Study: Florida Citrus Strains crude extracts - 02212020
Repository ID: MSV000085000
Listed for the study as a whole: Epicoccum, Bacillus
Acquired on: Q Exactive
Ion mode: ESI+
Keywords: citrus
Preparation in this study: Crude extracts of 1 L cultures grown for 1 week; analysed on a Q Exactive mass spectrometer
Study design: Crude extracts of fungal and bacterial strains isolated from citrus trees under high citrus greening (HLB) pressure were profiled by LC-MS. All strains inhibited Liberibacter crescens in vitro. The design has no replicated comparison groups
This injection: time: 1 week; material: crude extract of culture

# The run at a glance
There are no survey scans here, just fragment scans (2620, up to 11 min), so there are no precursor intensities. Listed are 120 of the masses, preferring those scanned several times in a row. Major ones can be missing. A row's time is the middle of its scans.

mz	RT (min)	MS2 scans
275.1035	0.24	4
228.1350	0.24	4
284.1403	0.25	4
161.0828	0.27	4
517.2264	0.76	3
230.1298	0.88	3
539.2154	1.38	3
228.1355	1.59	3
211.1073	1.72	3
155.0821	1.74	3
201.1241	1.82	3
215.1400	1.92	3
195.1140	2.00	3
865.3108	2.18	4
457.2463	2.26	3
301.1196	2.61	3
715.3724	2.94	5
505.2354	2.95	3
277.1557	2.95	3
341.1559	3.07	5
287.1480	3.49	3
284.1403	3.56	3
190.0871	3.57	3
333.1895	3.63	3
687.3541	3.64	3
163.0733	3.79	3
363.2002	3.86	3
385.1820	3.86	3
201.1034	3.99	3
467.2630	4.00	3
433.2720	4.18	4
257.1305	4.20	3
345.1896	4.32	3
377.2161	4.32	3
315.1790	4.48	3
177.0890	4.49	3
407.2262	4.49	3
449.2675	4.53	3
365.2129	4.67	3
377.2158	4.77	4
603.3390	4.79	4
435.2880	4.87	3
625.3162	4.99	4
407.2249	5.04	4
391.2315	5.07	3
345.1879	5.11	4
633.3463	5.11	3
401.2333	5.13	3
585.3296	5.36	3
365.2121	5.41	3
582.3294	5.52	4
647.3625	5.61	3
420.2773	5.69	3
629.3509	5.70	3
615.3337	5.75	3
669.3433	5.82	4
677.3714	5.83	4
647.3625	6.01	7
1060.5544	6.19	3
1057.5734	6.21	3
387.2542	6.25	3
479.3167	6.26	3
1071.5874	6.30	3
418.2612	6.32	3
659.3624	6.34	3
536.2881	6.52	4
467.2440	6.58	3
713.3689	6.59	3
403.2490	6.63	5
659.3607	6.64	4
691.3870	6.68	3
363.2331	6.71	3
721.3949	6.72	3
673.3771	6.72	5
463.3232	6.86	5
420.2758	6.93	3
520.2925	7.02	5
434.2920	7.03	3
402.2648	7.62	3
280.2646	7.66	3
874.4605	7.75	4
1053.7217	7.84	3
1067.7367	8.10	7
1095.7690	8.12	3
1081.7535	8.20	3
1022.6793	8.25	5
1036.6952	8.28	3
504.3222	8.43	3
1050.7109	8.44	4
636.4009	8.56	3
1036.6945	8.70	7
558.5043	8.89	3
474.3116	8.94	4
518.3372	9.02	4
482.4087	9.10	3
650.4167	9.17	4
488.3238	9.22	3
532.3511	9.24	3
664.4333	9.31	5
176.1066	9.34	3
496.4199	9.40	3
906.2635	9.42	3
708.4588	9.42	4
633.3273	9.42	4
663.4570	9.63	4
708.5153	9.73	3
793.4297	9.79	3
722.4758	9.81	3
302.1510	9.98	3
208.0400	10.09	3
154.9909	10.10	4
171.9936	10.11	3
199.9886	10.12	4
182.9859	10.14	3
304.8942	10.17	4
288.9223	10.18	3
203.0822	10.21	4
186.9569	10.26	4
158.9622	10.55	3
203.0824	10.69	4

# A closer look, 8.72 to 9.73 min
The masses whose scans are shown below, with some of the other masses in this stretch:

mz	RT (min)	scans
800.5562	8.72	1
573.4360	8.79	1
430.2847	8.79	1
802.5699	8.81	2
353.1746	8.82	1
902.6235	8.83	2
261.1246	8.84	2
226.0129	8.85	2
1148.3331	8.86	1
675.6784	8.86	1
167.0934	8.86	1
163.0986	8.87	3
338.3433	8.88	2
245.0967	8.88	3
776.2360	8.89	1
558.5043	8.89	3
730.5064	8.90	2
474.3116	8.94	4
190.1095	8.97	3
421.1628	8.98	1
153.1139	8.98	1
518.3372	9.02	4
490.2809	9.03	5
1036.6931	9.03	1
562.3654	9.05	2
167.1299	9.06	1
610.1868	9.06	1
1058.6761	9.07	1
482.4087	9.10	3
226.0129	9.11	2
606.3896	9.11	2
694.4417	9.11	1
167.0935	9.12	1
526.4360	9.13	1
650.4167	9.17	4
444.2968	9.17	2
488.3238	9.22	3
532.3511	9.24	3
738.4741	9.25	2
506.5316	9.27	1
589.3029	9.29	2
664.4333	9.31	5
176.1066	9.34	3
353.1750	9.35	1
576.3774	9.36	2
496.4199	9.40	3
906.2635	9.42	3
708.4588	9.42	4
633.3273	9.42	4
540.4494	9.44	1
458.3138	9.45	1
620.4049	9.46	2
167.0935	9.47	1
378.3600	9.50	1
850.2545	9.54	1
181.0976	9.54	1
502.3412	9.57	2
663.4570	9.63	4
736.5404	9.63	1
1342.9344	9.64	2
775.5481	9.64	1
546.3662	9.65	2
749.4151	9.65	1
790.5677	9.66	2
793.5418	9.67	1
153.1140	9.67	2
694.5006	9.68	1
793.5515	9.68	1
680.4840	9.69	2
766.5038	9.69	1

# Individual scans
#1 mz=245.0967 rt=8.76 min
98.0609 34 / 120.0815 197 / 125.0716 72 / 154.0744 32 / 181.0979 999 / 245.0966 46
Ion C10H17N2O3S+, likely [M+H]+ of C10H16N2O3S; structure open. Estimated probability 0.96. Likely class: Carboxylic acids and derivatives.
Possible structures for C10H16N2O3S [M+H]+ (probability):
Cyclo(L-Pro-OMet), C[S+]([O-])CCC1NC(=O)C2CCCN2C1=O 40%
other 60%
Peaks:
m/z 120.0815 C8H10N+
m/z 125.0716 C6H9N2O+
m/z 181.0979 C9H13N2O2+ (CH4OS lost)
m/z 245.0966 C10H17N2O3S+ (precursor)

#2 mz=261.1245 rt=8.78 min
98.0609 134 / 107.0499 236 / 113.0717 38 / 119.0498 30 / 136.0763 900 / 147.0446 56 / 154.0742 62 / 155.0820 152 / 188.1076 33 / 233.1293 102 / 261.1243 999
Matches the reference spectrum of cyclo(tyrosyl-prolyl). Formula C14H16N2O3, ion [M+H]+, structure O=C1NC(Cc2ccc(O)cc2)C(=O)N2CCCC12. Class: Organic acids and derivatives > Carboxylic acids and derivatives.
Peaks:
m/z 98.0609 C5H8NO+
m/z 107.0499 C7H7O+ hydroxybenzyl
m/z 113.0717 C5H9N2O+
m/z 119.0498 C8H7O+
m/z 136.0763 C8H10NO+ tyrosine immonium
m/z 147.0446 C9H7O2+
m/z 155.0820 C7H11N2O2+
m/z 188.1076 C12H14NO+ (C2H3NO2 lost)
m/z 233.1293 C13H17N2O2+ (CO lost)
m/z 261.1243 C14H17N2O3+ (precursor)

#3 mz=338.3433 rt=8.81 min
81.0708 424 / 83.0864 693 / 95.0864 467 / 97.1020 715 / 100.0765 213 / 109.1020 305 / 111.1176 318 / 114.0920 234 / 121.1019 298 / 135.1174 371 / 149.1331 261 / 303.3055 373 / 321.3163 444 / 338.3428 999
Ion formula C22H44NO+; adduct and structure open. Estimated probability 1.00. Likely class: Fatty Acyls. Possibly formed in the source.
Peaks:
m/z 81.0708 C6H9+
m/z 83.0864 C6H11+
m/z 95.0864 C7H11+
m/z 97.1020 C7H13+
m/z 100.0765 C5H10NO+
m/z 109.1020 C8H13+
m/z 111.1176 C8H15+
m/z 114.0920 C6H12NO+
m/z 121.1019 C9H13+
m/z 135.1174 C10H15+
m/z 149.1331 C11H17+
m/z 303.3055 C22H39+ (H2O + NH3 lost)
m/z 321.3163 C22H41O+ (NH3 lost)
m/z 338.3428 C22H44NO+ (precursor)

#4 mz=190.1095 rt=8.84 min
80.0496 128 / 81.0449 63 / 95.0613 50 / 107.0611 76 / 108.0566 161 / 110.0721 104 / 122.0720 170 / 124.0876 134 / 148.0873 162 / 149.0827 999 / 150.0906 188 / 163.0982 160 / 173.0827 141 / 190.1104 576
Ion formula C9H12N5+; adduct and structure open. Estimated probability 0.99.
Peaks:
m/z 80.0496 C5H6N+
m/z 81.0449 C4H5N2+
m/z 95.0613 C5H7N2+ (C4H5N3 lost)
m/z 107.0611 C6H7N2+ (C3H5N3 lost)
m/z 108.0566 C5H6N3+ (C4H6N2 lost)
m/z 110.0721 C5H8N3+ (C4H4N2 lost)
m/z 122.0720 C6H8N3+ (C3H4N2 lost)
m/z 124.0876 C6H10N3+ (C3H2N2 lost)
m/z 148.0873 C8H10N3+ (CH2N2 lost)
m/z 149.0827 C7H9N4+ (C2H3N lost)
m/z 150.0906 C7H10N4+•
m/z 163.0982 C8H11N4+ (HCN lost)
m/z 173.0827 C9H9N4+ (NH3 lost)
m/z 190.1104 C9H12N5+ (precursor)

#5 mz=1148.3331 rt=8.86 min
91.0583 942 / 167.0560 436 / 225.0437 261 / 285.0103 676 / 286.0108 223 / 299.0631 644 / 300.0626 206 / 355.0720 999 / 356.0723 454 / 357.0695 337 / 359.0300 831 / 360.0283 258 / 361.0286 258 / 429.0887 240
Reads as siloxane background ion. Estimated probability 0.95.

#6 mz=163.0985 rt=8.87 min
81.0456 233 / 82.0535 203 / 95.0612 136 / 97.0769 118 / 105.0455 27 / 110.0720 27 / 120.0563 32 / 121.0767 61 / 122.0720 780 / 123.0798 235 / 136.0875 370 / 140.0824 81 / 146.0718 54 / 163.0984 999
Ion formula C8H11N4+; adduct and structure open. Estimated probability 1.00.
Peaks:
m/z 81.0456 C4H5N2+ (C4H6N2 lost)
m/z 95.0612 C5H7N2+ (C3H4N2 lost)
m/z 97.0769 C5H9N2+ (C3H2N2 lost)
m/z 120.0563 C6H6N3+ (C2H5N lost)
m/z 121.0767 C7H9N2+ (CH2N2 lost)
m/z 122.0720 C6H8N3+ (C2H3N lost)
m/z 123.0798 C6H9N3+•
m/z 136.0875 C7H10N3+ (HCN lost)
m/z 146.0718 C8H8N3+ (NH3 lost)
m/z 163.0984 C8H11N4+ (precursor)

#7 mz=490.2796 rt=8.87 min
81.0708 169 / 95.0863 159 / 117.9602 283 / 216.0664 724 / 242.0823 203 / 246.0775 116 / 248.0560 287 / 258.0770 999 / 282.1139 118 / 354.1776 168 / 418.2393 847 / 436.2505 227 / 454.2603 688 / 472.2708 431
Ion C27H40NO7+, likely [M+H]+ of C27H39NO7; structure open. Estimated probability 0.98.
Peaks:
m/z 81.0708 C6H9+
m/z 95.0863 C7H11+
m/z 216.0664 C12H10NO3+
m/z 242.0823 C14H12NO3+
m/z 246.0775 C13H12NO4+
m/z 248.0560 C12H10NO5+
m/z 258.0770 C14H12NO4+
m/z 418.2393 C27H32NO3+
m/z 436.2505 C27H34NO4+ (3 H2O lost)
m/z 454.2603 C27H36NO5+ (2 H2O lost)
m/z 472.2708 C27H38NO6+ (H2O lost)

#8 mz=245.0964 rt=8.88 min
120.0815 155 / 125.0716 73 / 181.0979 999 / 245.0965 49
Ion C10H17N2O3S+, likely [M+H]+ of C10H16N2O3S; structure open. Estimated probability 0.97. Likely class: Carboxylic acids and derivatives.
Possible structures for C10H16N2O3S [M+H]+ (probability):
Cyclo(L-Pro-OMet), C[S+]([O-])CCC1NC(=O)C2CCCN2C1=O 40%
other 60%
Peaks:
m/z 120.0815 C8H10N+
m/z 125.0716 C6H9N2O+
m/z 181.0979 C9H13N2O2+ (CH4OS lost)
m/z 245.0965 C10H17N2O3S+ (precursor)

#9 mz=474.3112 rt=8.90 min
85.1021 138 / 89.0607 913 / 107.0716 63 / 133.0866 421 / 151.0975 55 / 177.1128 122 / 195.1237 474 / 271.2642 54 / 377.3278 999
Ion C21H48NO8S+, likely [M+NH4]+ of C21H44O8S; structure open. Estimated probability 0.98. Likely class: Organic sulfuric acids and derivatives.
Possible structures for C21H44O8S [M+NH4]+ (probability):
CCCCCCCCCCCCCOCCOCCOCCOCCOS(=O)(=O)O 60%
other 40%
Peaks:
m/z 85.1021 C6H13+
m/z 89.0607 C4H9O2+
m/z 107.0716 C4H11O3+
m/z 133.0866 C6H13O3+
m/z 151.0975 C6H15O4+
m/z 177.1128 C8H17O4+
m/z 195.1237 C8H19O5+
m/z 271.2642 C17H35O2+
m/z 377.3278 C21H45O5+ (H3NO3S lost)

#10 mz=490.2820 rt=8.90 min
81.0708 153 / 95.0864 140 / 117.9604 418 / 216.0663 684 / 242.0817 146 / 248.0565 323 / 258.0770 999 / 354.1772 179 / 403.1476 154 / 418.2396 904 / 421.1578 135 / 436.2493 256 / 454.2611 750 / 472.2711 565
Ion C27H40NO7+, likely [M+H]+ of C27H39NO7; structure open. Estimated probability 0.99.
Peaks:
m/z 81.0708 C6H9+
m/z 95.0864 C7H11+
m/z 216.0663 C12H10NO3+
m/z 242.0817 C14H12NO3+
m/z 248.0565 C12H10NO5+
m/z 258.0770 C14H12NO4+
m/z 418.2396 C27H32NO3+
m/z 436.2493 C27H34NO4+ (3 H2O lost)
m/z 454.2611 C27H36NO5+ (2 H2O lost)
m/z 472.2711 C27H38NO6+ (H2O lost)

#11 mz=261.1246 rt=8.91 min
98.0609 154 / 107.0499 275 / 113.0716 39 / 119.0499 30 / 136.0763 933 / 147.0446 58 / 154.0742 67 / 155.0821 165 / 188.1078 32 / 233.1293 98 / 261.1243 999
Putatively cyclo(tyrosyl-prolyl) (C14H16N2O3, [M+H]+): O=C1NC(Cc2ccc(O)cc2)C(=O)N2CCCC12. Class: Organic acids and derivatives / Carboxylic acids and derivatives.
Peaks:
m/z 98.0609 C5H8NO+
m/z 107.0499 C7H7O+ hydroxybenzyl
m/z 113.0716 C5H9N2O+
m/z 119.0499 C8H7O+
m/z 136.0763 C8H10NO+ tyrosine immonium
m/z 147.0446 C9H7O2+
m/z 155.0821 C7H11N2O2+
m/z 188.1078 C12H14NO+ (C2H3NO2 lost)
m/z 233.1293 C13H17N2O2+ (CO lost)
m/z 261.1243 C14H17N2O3+ (precursor)

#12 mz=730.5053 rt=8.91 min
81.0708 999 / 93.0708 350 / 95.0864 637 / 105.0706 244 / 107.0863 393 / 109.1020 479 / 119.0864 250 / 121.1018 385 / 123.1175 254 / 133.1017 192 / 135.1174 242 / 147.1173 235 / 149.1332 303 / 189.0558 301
Tentative formulas, best first: C39H73NO9P+ 0.68; C46H68NO6+ 0.09. The first would be C39H72NO9P as [M+H]+. If C39H73NO9P+: peaks explained: 189.0558 C11H9O3+, 149.1332 C11H17+, 147.1173 C11H15+, 135.1174 C10H15+, 133.1017 C10H13+, 123.1175 C9H15+, 121.1018 C9H13+, 119.0864 C9H11+, 109.1020 C8H13+, 107.0863 C8H11+, 105.0706 C8H9+, 95.0864 C7H11+, 93.0708 C7H9+, 81.0708 C6H9+. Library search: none.

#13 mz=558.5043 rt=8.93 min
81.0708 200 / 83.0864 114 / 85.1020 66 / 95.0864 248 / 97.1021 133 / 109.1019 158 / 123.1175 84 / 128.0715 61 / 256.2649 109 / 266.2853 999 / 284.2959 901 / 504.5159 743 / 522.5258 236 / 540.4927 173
Neutral losses: H2O to 540.4927. Fragments with one fitting formula: 128.0715 C6H10NO2+, 123.1175 C9H15+, 109.1019 C8H13+, 97.1021 C7H13+, 95.0864 C7H11+, 85.1020 C6H13+, 83.0864 C6H11+, 81.0708 C6H9+. Formula: undetermined. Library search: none.

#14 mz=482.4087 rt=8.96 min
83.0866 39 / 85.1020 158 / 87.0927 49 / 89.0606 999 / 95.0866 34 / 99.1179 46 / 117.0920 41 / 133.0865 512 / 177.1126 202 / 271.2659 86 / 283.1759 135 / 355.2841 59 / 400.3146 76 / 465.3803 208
Ion C25H56NO7+, likely [M+NH4]+ of C25H52O7; structure open. Estimated probability 0.96. Likely class: Organooxygen compounds.
Peaks:
m/z 85.1020 C6H13+
m/z 99.1179 C7H15+
m/z 117.0920 C6H13O2+
m/z 283.1759 C12H27O7+
m/z 465.3803 C25H53O7+ (NH3 lost)

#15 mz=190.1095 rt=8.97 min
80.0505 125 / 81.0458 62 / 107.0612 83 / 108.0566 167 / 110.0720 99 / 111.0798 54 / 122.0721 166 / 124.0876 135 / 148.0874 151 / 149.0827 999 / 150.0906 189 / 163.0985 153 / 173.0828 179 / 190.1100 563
Ion formula C9H12N5+; adduct and structure open. Estimated probability 0.99.
Peaks:
m/z 80.0505 C5H6N+
m/z 81.0458 C4H5N2+
m/z 107.0612 C6H7N2+ (C3H5N3 lost)
m/z 108.0566 C5H6N3+ (C4H6N2 lost)
m/z 110.0720 C5H8N3+ (C4H4N2 lost)
m/z 122.0721 C6H8N3+ (C3H4N2 lost)
m/z 124.0876 C6H10N3+ (C3H2N2 lost)
m/z 148.0874 C8H10N3+ (CH2N2 lost)
m/z 149.0827 C7H9N4+ (C2H3N lost)
m/z 150.0906 C7H10N4+•
m/z 163.0985 C8H11N4+ (HCN lost)
m/z 173.0828 C9H9N4+ (NH3 lost)
m/z 190.1100 C9H12N5+ (precursor)

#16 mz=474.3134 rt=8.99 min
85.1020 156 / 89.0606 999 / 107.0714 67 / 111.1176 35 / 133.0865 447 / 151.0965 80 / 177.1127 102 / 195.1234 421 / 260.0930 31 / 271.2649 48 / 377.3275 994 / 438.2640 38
Ion C21H48NO8S+, likely [M+NH4]+ of C21H44O8S; structure open. Estimated probability 0.98. Likely class: Organic sulfuric acids and derivatives.
Possible structures for C21H44O8S [M+NH4]+ (probability):
CCCCCCCCCCCCCOCCOCCOCCOCCOS(=O)(=O)O 60%
other 40%
Peaks:
m/z 85.1020 C6H13+
m/z 89.0606 C4H9O2+
m/z 107.0714 C4H11O3+
m/z 133.0865 C6H13O3+
m/z 151.0965 C6H15O4+
m/z 177.1127 C8H17O4+
m/z 195.1234 C8H19O5+
m/z 271.2649 C17H35O2+
m/z 377.3275 C21H45O5+ (H3NO3S lost)

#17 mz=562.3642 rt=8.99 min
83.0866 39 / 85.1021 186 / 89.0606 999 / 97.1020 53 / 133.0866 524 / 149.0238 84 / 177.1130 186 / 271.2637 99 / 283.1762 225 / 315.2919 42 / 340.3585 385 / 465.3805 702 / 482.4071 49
Ion formula C25H56NO10S+; adduct and structure open. Estimated probability 0.92. Likely class: Organic sulfuric acids and derivatives.
Peaks:
m/z 85.1021 C6H13+
m/z 89.0606 C4H9O2+
m/z 97.1020 C7H13+
m/z 133.0866 C6H13O3+
m/z 149.0238 C8H5O3+
m/z 177.1130 C8H17O4+
m/z 271.2637 C17H35O2+
m/z 283.1762 C12H27O7+
m/z 315.2919 C19H39O3+
m/z 340.3585 C22H46NO+
m/z 465.3805 C25H53O7+ (H3NO3S lost)

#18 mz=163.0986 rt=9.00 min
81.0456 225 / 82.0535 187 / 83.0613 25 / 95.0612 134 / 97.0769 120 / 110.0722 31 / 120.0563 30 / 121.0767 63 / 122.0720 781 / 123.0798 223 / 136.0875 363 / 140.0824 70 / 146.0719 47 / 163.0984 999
Ion formula C8H11N4+; adduct and structure open. Estimated probability 1.00.
Peaks:
m/z 81.0456 C4H5N2+ (C4H6N2 lost)
m/z 95.0612 C5H7N2+ (C3H4N2 lost)
m/z 97.0769 C5H9N2+ (C3H2N2 lost)
m/z 121.0767 C7H9N2+ (CH2N2 lost)
m/z 122.0720 C6H8N3+ (C2H3N lost)
m/z 123.0798 C6H9N3+•
m/z 136.0875 C7H10N3+ (HCN lost)
m/z 146.0719 C8H8N3+ (NH3 lost)
m/z 163.0984 C8H11N4+ (precursor)

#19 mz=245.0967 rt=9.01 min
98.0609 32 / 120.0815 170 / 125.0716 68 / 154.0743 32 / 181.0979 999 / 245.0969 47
Ion C10H17N2O3S+, likely [M+H]+ of C10H16N2O3S; structure open. Estimated probability 0.96. Likely class: Carboxylic acids and derivatives.
Possible structures for C10H16N2O3S [M+H]+ (probability):
Cyclo(L-Pro-OMet), C[S+]([O-])CCC1NC(=O)C2CCCN2C1=O 40%
other 60%
Peaks:
m/z 120.0815 C8H10N+
m/z 125.0716 C6H9N2O+
m/z 181.0979 C9H13N2O2+ (CH4OS lost)
m/z 245.0969 C10H17N2O3S+ (precursor)

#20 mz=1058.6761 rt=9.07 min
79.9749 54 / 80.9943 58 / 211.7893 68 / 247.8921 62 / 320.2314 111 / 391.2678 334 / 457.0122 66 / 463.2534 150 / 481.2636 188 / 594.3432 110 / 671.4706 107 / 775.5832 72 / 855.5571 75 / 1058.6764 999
Ion C53H93N7NaO13+, likely [M+Na]+ of C53H93N7O13; structure open. Estimated probability 0.98. Likely class: Peptidomimetics.
Possible structures for C53H93N7O13 [M+Na]+ (probability):
CC(C)CCCCCCCCCCC1OC(=O)C(CC(C)C)NC(=O)C(CC(C)C)NC(=O)C(CC(=O)O)NC(=O)C(C(C)C)NC(=O)C(CC(C)C)NC(=O)C(CC(C)C)NC(=O)C(CCC(=O)O)NC1=O 17%
CCCCCCCCCCCCC1CC(=O)NC(CCC(=O)O)C(=O)NC(CC(C)C)C(=O)NC(CC(C)C)C(=O)NC(C(C)C)C(=O)NC(CC(=O)O)C(=O)NC(CC(C)C)C(=O)NC(CC(C)C)C(=O)O1 4%
other 79%
Peaks:
m/z 80.9943 C2H2NaO2+
m/z 391.2678 C16H35N6O5+
m/z 1058.6764 C53H93N7NaO13+ (precursor)

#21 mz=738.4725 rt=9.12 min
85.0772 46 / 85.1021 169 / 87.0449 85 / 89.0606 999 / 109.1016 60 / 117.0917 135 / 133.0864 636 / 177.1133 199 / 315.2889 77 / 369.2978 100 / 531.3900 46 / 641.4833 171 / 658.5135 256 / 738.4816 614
Fragments with one fitting formula: 133.0864 C6H13O3+, 117.0917 C6H13O2+, 109.1016 C8H13+, 89.0606 C4H9O2+, 87.0449 C4H7O2+, 85.1021 C6H13+. Formula: undetermined. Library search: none.

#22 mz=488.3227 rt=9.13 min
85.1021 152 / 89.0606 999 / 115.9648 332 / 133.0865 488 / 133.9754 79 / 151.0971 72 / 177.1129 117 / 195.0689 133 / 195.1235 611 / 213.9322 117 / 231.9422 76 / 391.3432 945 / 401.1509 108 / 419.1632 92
Fragments with one fitting formula: 133.0865 C6H13O3+, 89.0606 C4H9O2+, 85.1021 C6H13+. Formula: undetermined. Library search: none.

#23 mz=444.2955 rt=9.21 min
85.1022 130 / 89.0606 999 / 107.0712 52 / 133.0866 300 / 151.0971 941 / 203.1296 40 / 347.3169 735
Fragments with one fitting formula: 133.0866 C6H13O3+, 107.0712 C4H11O3+, 89.0606 C4H9O2+, 85.1022 C6H13+. Tentative formulas, best first: C21H43NNaO7+ 0.15. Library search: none.

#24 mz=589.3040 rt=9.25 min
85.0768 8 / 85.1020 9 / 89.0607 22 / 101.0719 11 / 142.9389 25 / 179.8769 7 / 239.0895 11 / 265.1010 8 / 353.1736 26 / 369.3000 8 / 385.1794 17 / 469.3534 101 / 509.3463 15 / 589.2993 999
Neutral losses: SO3 to 509.3463. Fragments with one fitting formula: 101.0719 C4H9N2O+, 89.0607 C4H9O2+, 85.1020 C6H13+, 85.0768 C4H9N2+. Formula: undetermined. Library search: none.

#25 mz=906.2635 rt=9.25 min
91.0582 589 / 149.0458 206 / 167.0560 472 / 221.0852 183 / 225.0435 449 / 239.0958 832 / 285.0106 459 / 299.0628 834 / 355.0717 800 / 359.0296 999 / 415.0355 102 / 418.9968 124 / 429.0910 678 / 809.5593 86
Reads as siloxane background ion. Estimated probability 0.95.

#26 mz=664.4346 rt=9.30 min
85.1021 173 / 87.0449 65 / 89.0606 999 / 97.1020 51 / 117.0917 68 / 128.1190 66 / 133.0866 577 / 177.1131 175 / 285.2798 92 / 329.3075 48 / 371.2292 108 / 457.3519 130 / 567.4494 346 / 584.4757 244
[M+NH4]+ of C30H62O12S; a weak lead is CCCCCCCCCCCCCCOCCOCCOCCOCCOCCOCCOCCOCCOS(=O)(=O)O or something close to it. Estimated probability 0.69. Likely class: Organic sulfuric acids and derivatives.
Peaks:
m/z 85.1021 C6H13+
m/z 87.0449 C4H7O2+
m/z 89.0606 C4H9O2+
m/z 97.1020 C7H13+
m/z 117.0917 C6H13O2+
m/z 133.0866 C6H13O3+
m/z 177.1131 C8H17O4+
m/z 285.2798 C18H37O2+
m/z 329.3075 C20H41O3+
m/z 371.2292 C16H35O9+
m/z 567.4494 C30H63O9+ (H3NO3S lost)

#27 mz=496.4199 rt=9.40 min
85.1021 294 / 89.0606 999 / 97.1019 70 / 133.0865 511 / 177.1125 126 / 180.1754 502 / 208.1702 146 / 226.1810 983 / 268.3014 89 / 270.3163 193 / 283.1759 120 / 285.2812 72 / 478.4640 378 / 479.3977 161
Fragments with one fitting formula: 133.0865 C6H13O3+, 97.1019 C7H13+, 89.0606 C4H9O2+, 85.1021 C6H13+. Formula: undetermined. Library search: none.

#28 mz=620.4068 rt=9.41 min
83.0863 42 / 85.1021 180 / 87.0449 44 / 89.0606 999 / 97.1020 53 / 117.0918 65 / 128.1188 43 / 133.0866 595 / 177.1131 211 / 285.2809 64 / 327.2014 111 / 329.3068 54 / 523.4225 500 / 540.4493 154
Likely CCCCCCCCCCCCCCOCCOCCOCCOCCOCCOCCOCCOS(=O)(=O)O or a close isomer (C28H58O11S, [M+NH4]+). Estimated probability 0.72. Likely class: Organic sulfuric acids and derivatives.
Peaks:
m/z 83.0863 C6H11+
m/z 85.1021 C6H13+
m/z 87.0449 C4H7O2+
m/z 89.0606 C4H9O2+
m/z 97.1020 C7H13+
m/z 117.0918 C6H13O2+
m/z 133.0866 C6H13O3+
m/z 177.1131 C8H17O4+
m/z 285.2809 C18H37O2+
m/z 327.2014 C18H31O3S+
m/z 329.3068 C20H41O3+
m/z 523.4225 C28H59O8+ (H3NO3S lost)

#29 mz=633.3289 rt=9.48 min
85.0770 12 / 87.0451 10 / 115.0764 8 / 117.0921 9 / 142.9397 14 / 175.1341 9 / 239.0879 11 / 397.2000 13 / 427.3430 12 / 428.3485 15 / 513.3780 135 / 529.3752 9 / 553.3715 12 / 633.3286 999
Fragments with one fitting formula: 117.0921 C6H13O2+, 115.0764 C6H11O2+, 87.0451 C4H7O2+, 85.0770 C4H9N2+. Formula: undetermined. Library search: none.

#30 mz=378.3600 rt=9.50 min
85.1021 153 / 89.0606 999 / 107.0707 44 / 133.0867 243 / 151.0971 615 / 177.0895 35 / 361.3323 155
[M+NH4]+ of C21H44O4; a weak lead is 2-[2-(2-pentadecoxyethoxy)ethoxy]ethanol, CCCCCCCCCCCCCCCOCCOCCOCCO or something close to it. Estimated probability 0.53. Likely class: Organooxygen compounds.
Possible structures for C21H44O4 [M+NH4]+ (probability):
2-[2-(2-pentadecoxyethoxy)ethoxy]ethanol, CCCCCCCCCCCCCCCOCCOCCOCCO 39%
other 61%
Peaks:
m/z 85.1021 C6H13+
m/z 107.0707 C4H11O3+
m/z 151.0971 C6H15O4+
m/z 361.3323 C21H45O4+ (NH3 lost)

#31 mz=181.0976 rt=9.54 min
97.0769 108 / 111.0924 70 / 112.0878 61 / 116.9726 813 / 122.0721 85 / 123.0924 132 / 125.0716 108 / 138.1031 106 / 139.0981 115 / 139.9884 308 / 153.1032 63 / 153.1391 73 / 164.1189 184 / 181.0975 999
Best ion formula, uncertain: C9H13N2O2+. Possibly formed in the source.

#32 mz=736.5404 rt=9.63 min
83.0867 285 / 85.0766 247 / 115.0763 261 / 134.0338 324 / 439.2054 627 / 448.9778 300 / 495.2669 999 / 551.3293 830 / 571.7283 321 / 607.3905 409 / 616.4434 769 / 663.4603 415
Fragments with one fitting formula: 115.0763 C6H11O2+, 85.0766 C4H9N2+. Formula: undetermined. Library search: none.

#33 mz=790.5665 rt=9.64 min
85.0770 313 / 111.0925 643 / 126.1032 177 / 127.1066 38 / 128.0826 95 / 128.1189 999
Fragments with one fitting formula: 128.1189 C6H14N3+, 128.0826 C5H10N3O+, 126.1032 C6H12N3+, 111.0925 C6H11N2+, 85.0770 C4H9N2+. Formula: undetermined. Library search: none.

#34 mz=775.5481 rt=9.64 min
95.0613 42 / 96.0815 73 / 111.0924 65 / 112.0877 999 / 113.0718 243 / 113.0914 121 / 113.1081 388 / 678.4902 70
Fragments with one fitting formula: 113.1081 C6H13N2+, 113.0718 C5H9N2O+, 112.0877 C5H10N3+, 111.0924 C6H11N2+, 96.0815 C6H10N+. Formula: undetermined. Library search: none.

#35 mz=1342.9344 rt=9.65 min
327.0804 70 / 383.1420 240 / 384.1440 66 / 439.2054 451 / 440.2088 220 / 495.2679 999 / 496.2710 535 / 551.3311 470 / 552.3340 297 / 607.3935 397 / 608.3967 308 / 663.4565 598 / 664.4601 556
Ion formula C84H130NO8P2+; adduct and structure open. This ion alone may not settle the call. Some main peaks are unassigned, so the spectrum may be mixed.

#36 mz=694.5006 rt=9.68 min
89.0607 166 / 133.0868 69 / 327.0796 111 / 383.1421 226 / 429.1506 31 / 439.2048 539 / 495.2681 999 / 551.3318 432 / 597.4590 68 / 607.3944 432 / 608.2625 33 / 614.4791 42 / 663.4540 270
Fragments with one fitting formula: 133.0868 C6H13O3+, 89.0607 C4H9O2+. Formula: undetermined. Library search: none.

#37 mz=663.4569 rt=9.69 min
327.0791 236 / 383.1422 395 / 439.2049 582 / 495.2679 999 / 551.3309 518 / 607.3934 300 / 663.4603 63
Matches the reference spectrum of Tris(2,4-di-tert-butylphenyl)phosphate. Formula C42H63O4P, ion [M+H]+, structure CC(C)(C)c1ccc(OP(=O)(Oc2ccc(C(C)(C)C)cc2C(C)(C)C)Oc2ccc(C(C)(C)C)cc2C(C)(C)C)c(C(C)(C)C)c1. No standard was run, so an isomer is possible. Compound class: Organic phosphoric acids and derivatives.
Peaks:
m/z 383.1422 C22H24O4P+
m/z 439.2049 C26H32O4P+
m/z 495.2679 C30H40O4P+
m/z 551.3309 C34H48O4P+
m/z 607.3934 C38H56O4P+ (C4H8 lost)
m/z 663.4603 C42H64O4P+ (precursor)

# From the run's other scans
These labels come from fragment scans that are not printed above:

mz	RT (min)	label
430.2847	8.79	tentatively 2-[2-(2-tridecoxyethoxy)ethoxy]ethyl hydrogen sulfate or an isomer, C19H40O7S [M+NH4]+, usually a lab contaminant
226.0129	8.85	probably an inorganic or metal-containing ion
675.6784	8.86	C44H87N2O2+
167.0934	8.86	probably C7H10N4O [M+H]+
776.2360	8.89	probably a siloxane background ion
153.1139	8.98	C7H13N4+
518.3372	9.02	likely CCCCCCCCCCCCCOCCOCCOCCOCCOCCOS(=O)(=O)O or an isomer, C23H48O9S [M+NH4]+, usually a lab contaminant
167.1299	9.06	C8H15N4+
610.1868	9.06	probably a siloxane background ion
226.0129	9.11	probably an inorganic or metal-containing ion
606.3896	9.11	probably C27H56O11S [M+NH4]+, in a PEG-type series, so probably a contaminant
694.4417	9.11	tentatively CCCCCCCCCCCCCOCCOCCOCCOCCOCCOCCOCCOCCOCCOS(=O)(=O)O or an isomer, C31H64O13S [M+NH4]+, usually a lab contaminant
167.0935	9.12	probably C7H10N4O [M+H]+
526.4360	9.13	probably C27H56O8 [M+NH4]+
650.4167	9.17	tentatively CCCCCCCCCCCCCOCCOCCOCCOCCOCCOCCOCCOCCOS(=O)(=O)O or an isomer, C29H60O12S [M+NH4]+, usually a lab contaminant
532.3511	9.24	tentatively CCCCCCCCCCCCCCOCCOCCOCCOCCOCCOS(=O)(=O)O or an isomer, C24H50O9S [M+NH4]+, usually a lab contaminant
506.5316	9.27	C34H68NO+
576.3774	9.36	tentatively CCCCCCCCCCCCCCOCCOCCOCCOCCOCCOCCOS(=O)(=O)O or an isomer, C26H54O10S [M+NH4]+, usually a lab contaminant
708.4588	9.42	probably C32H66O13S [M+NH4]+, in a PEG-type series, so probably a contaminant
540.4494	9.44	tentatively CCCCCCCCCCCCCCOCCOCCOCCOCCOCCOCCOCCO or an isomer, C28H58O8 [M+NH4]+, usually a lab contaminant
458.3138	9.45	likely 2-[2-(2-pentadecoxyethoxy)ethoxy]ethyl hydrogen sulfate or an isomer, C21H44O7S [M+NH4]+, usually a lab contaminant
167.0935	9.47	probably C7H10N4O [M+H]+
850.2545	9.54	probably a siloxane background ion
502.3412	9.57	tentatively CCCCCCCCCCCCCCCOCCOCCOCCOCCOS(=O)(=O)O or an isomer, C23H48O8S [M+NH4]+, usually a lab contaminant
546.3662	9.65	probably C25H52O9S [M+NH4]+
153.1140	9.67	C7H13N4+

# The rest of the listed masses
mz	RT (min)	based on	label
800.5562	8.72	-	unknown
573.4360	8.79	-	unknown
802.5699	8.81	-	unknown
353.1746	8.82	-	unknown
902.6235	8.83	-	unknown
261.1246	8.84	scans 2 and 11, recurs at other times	putatively cyclo(tyrosyl-prolyl), C14H16N2O3 [M+H]+ (perhaps background, or a peak's tail)
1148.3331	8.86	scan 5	probably a siloxane background ion
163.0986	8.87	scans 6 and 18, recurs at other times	C8H11N4+ (perhaps background, or a peak's tail)
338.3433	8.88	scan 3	C22H44NO+
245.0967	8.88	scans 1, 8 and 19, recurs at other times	probably C10H16N2O3S [M+H]+ (perhaps background, or a peak's tail)
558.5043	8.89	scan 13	unknown
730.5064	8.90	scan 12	unknown
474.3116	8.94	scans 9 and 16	probably C21H44O8S [M+NH4]+, in a PEG-type series, so probably a contaminant
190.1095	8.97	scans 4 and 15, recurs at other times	C9H12N5+ (perhaps background, or a peak's tail)
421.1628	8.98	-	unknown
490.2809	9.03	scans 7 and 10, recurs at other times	probably C27H39NO7 [M+H]+ (perhaps background, or a peak's tail)
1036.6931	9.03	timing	probably [M+H]+ of the molecule that gives 1058.6761 (C53H93N7O13)
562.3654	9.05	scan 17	C25H56NO10S+, in a PEG-type series, so probably a contaminant
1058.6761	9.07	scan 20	probably C53H93N7O13 [M+Na]+
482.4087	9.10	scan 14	probably C25H52O7 [M+NH4]+
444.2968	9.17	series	probably a PEG-type polymer or detergent, one of a series with steps of C2H4O
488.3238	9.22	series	probably a PEG-type polymer or detergent, one of a series with steps of C2H4O
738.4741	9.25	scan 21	unknown
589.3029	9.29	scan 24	unknown
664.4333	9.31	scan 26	tentatively CCCCCCCCCCCCCCOCCOCCOCCOCCOCCOCCOCCOCCOS(=O)(=O)O or an isomer, C30H62O12S [M+NH4]+, usually a lab contaminant
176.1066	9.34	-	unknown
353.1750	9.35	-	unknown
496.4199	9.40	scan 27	unknown
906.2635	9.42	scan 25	probably a siloxane background ion
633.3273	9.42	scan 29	unknown
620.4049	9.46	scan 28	likely CCCCCCCCCCCCCCOCCOCCOCCOCCOCCOCCOCCOS(=O)(=O)O or an isomer, C28H58O11S [M+NH4]+, usually a lab contaminant
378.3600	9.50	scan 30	tentatively 2-[2-(2-pentadecoxyethoxy)ethoxy]ethanol or an isomer, C21H44O4 [M+NH4]+, usually a lab contaminant
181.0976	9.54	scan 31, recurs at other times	tentatively C9H13N2O2+ (perhaps background, or a peak's tail)
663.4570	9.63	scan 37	putatively Tris(2,4-di-tert-butylphenyl)phosphate, C42H63O4P [M+H]+, usually a lab contaminant
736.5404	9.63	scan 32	unknown
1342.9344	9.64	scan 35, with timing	probably [2M+NH4]+ of the molecule that gives 663.4570 (putatively Tris(2,4-di-tert-butylphenyl)phosphate), usually a lab contaminant
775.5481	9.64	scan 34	unknown
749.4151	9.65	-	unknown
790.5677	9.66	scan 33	unknown
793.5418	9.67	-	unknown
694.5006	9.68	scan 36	unknown
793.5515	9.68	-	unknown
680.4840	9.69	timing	probably [M+NH4]+ of the molecule that gives 663.4570 (putatively Tris(2,4-di-tert-butylphenyl)phosphate), usually a lab contaminant
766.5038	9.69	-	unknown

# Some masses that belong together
- At 9.07 min, 2 masses probably come from one molecule, C53H93N7O13: 1058.6761 [M+Na]+ and 1036.6931 [M+H]+.
- At 9.63 min, 3 masses probably come from one molecule, putatively Tris(2,4-di-tert-butylphenyl)phosphate (C42H63O4P), usually a lab contaminant: 663.4570 [M+H]+, 680.4840 [M+NH4]+ and 1342.9344 [2M+NH4]+.